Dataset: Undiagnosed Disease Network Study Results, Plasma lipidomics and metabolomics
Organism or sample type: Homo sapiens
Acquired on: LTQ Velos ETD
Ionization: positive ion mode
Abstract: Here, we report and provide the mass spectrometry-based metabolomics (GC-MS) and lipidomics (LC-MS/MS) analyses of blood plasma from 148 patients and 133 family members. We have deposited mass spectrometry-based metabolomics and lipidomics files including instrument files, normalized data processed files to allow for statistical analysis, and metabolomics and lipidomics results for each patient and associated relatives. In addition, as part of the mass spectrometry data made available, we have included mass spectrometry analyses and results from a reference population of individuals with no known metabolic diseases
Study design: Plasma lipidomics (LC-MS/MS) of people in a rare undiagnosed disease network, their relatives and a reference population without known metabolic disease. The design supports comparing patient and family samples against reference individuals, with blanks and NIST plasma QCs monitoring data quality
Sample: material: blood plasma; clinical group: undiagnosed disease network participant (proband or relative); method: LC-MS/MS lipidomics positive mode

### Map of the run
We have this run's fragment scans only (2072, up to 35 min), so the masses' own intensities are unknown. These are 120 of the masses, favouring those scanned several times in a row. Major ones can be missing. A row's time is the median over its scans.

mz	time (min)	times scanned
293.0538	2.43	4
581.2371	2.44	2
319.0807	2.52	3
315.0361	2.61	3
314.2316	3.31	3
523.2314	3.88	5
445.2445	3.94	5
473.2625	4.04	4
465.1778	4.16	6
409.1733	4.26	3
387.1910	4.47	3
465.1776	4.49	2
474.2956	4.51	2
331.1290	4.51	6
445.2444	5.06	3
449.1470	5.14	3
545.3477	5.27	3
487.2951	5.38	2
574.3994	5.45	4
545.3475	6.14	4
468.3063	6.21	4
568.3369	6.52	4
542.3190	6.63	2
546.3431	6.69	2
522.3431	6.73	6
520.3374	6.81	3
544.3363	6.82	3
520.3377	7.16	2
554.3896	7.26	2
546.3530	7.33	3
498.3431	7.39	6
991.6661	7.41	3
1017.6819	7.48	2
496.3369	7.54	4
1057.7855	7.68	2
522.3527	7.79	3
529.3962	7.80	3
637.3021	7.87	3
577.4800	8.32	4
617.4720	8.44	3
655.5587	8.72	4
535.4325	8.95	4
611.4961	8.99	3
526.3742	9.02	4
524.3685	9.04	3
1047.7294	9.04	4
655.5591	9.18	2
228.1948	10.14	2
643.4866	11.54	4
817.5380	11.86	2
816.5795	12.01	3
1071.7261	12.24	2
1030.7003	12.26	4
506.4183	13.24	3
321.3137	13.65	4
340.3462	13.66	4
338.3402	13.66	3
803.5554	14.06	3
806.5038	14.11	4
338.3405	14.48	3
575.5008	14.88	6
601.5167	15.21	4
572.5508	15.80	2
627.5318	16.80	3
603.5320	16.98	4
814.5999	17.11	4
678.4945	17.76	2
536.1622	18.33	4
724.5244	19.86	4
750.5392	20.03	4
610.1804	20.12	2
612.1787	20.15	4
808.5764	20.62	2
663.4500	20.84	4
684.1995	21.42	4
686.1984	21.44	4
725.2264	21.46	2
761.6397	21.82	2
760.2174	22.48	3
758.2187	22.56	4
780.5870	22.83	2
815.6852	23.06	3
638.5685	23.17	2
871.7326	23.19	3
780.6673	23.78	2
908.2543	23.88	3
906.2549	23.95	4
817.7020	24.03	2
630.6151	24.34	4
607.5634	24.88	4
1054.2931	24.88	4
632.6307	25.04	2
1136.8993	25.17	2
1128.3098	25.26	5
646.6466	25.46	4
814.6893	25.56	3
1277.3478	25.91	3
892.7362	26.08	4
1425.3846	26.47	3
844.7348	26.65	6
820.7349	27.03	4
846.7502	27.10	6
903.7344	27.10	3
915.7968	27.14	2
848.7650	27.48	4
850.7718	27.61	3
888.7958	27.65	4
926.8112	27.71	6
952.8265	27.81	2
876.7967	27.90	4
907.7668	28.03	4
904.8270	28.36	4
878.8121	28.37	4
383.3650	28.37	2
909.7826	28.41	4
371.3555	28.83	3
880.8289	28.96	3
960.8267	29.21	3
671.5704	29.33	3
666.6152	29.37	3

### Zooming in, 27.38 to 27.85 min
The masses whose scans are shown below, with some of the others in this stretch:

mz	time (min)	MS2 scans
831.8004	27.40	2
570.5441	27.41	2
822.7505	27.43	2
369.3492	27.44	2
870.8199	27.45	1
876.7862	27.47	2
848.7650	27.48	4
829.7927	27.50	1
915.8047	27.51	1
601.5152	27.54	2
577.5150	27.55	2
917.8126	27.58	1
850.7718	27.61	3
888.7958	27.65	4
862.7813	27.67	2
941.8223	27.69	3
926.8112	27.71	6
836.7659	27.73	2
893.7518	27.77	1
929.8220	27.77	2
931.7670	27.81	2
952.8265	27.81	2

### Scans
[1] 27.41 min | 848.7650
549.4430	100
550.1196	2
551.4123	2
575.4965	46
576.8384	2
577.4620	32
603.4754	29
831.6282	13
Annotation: Best ion formula, uncertain: C53H102NO6+.

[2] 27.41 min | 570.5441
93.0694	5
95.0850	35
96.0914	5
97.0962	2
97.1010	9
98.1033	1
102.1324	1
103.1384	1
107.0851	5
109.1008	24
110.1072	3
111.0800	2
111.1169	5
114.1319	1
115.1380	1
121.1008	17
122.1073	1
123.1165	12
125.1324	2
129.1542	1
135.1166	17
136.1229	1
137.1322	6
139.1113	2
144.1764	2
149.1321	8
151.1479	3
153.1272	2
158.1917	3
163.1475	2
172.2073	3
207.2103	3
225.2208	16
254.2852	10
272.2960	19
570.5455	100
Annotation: Low-mass fragments fit 163.1475 C12H19+, 153.1272 C10H17O+, 151.1479 C11H19+, 149.1321 C11H17+, 139.1113 C9H15O+, 137.1322 C10H17+, 135.1166 C10H15+, 125.1324 C9H17+, 123.1165 C9H15+, 121.1008 C9H13+, 111.1169 C8H15+, 111.0800 C7H11O+, 109.1008 C8H13+, 107.0851 C8H11+, 97.1010 C7H13+, 95.0850 C7H11+, 93.0694 C7H9+. No confident formula. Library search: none.

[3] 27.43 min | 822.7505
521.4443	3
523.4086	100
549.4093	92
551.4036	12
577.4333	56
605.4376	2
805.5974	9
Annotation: Composition C51H100NO6+; not identified further. A better scan would help confirm this. Some main peaks are unassigned, so the spectrum may be mixed.

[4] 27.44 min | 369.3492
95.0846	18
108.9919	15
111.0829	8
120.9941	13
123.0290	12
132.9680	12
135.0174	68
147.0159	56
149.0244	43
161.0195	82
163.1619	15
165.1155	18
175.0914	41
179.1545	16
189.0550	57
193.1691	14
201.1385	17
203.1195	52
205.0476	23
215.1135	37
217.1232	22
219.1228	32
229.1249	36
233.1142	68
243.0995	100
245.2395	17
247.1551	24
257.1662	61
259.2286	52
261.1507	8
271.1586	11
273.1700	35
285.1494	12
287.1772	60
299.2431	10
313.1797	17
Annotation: Composition C27H45+; not identified further. A better scan would help confirm this. Some main peaks are unassigned, so the spectrum may be mixed.

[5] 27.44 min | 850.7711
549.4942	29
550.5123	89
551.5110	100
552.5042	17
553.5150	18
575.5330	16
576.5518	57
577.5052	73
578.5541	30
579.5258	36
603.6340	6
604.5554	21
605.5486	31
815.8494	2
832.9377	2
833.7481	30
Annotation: Composition C53H102NO6+; not identified further. What was isolated is the M+2 isotope of that ion.

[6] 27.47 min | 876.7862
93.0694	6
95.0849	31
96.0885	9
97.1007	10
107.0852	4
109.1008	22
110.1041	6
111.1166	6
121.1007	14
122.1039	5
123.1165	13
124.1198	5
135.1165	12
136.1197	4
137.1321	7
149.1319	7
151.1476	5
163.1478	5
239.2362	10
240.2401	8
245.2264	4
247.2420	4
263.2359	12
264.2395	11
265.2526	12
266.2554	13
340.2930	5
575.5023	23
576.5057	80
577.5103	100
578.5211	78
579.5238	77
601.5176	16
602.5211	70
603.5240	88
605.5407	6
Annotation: Best ion formula, uncertain: C55H104NO6+. What was isolated is the M+2 isotope of that ion.

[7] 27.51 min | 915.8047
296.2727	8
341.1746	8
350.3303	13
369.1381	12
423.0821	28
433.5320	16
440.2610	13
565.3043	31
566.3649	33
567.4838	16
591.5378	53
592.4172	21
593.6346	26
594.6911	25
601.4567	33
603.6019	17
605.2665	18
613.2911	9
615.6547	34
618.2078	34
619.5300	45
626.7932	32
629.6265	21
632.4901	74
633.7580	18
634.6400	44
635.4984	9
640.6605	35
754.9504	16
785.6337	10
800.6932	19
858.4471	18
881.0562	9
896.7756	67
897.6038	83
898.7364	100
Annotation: Best ion formula, uncertain: C57H107N2O6+. Another ion of the same compound would help confirm this.

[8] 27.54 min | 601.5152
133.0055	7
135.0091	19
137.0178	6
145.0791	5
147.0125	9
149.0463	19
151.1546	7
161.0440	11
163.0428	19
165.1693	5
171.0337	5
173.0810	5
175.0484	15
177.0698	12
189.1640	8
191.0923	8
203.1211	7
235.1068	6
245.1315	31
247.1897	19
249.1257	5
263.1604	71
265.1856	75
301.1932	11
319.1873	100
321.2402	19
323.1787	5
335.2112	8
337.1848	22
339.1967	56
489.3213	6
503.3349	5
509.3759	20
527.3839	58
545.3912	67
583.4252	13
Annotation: Best ion formula, uncertain: C39H69O4+. A better scan would help confirm this. Some main peaks are unassigned, so the spectrum may be mixed.

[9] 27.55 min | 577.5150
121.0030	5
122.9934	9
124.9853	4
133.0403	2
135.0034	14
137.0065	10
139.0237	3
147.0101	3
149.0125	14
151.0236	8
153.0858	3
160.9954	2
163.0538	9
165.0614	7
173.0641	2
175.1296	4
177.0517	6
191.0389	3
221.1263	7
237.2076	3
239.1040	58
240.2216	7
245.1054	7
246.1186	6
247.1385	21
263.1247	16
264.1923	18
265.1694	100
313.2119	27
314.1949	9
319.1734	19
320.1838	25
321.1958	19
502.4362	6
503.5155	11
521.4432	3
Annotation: Composition C37H69O4+; not identified further. A better scan would help confirm this. Some main peaks are unassigned, so the spectrum may be mixed.

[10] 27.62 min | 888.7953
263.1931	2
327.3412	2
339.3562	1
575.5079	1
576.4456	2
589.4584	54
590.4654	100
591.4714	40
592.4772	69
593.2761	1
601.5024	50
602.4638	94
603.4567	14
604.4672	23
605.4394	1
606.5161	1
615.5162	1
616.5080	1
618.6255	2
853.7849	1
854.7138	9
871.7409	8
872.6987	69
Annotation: Best ion formula, uncertain: C56H106NO6+. Some main peaks are unassigned, so the spectrum may be mixed.

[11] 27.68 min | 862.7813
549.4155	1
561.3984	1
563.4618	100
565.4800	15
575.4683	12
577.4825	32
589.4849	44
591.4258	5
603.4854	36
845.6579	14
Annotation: Composition C54H104NO6+; not identified further. A better scan would help confirm this.

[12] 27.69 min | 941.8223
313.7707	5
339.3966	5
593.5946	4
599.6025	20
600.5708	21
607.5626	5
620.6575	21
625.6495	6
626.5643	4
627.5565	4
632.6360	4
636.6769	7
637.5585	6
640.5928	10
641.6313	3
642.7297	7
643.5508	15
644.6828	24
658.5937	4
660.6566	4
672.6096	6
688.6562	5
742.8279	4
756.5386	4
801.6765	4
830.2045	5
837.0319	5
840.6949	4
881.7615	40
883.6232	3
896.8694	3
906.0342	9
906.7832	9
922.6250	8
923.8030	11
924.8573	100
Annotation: Composition C59H109N2O6+; not identified further. Another ion of the same compound would help confirm this.

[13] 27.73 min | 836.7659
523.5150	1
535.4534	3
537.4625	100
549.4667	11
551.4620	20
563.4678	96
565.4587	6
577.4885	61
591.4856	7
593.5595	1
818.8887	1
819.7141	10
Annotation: Best ion formula, uncertain: C52H102NO6+. Some main peaks are unassigned, so the spectrum may be mixed.

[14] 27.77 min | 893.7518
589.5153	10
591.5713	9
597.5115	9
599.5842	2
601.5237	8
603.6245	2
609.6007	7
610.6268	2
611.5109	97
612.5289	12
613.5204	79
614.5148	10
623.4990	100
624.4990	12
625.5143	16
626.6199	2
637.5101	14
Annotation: C56H102NaO6+; most likely C56H102O6 as [M+Na]+. No structure assigned.

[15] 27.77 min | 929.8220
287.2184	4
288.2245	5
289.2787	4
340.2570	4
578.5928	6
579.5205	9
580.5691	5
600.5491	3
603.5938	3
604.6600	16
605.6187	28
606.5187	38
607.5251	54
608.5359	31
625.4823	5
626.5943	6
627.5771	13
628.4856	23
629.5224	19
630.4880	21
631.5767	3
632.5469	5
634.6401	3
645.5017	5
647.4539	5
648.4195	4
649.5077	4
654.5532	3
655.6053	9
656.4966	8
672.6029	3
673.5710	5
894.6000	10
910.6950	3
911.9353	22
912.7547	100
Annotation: Best ion formula, uncertain: C58H109N2O6+. Another ion of the same compound would help confirm this.
Peak assignments:
- 629.5224 = C39H69N2O4+
- 607.5251 = C38H71O5+
- 606.5187 = C38H70O5+•
- 605.6187 = C41H81O2+

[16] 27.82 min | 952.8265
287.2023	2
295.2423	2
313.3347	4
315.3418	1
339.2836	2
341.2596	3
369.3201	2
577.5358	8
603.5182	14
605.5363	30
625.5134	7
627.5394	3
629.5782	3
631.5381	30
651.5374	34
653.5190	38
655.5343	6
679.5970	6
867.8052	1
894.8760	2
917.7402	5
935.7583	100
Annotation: Best ion formula, uncertain: C61H110NO6+. Some main peaks are unassigned, so the spectrum may be mixed.

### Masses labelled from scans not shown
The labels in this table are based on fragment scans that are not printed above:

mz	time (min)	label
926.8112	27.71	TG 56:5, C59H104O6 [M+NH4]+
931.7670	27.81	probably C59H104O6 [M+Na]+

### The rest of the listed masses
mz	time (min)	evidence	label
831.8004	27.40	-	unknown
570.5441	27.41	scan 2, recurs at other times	unknown (perhaps background, or a peak's tail)
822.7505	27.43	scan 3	probably C51H100NO6+ (the spectrum may be mixed)
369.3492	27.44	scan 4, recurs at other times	probably C27H45+ (the spectrum may be mixed) (perhaps background, or a peak's tail)
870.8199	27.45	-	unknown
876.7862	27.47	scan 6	perhaps an isotope peak of C55H104NO6+
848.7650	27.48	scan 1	tentatively C53H102NO6+
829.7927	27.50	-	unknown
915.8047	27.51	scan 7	tentatively C57H107N2O6+
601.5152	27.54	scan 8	tentatively C39H69O4+ (the spectrum may be mixed)
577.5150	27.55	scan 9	probably C37H69O4+ (the spectrum may be mixed)
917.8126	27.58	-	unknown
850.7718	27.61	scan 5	perhaps an isotope peak of C53H102NO6+
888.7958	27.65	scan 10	tentatively C56H106NO6+ (the spectrum may be mixed)
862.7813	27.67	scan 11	probably C54H104NO6+
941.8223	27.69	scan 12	probably C59H109N2O6+
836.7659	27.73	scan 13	tentatively C52H102NO6+ (the spectrum may be mixed)
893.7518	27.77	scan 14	probably C56H102O6 [M+Na]+
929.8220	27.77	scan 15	tentatively C58H109N2O6+
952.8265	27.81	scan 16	tentatively C61H110NO6+ (the spectrum may be mixed)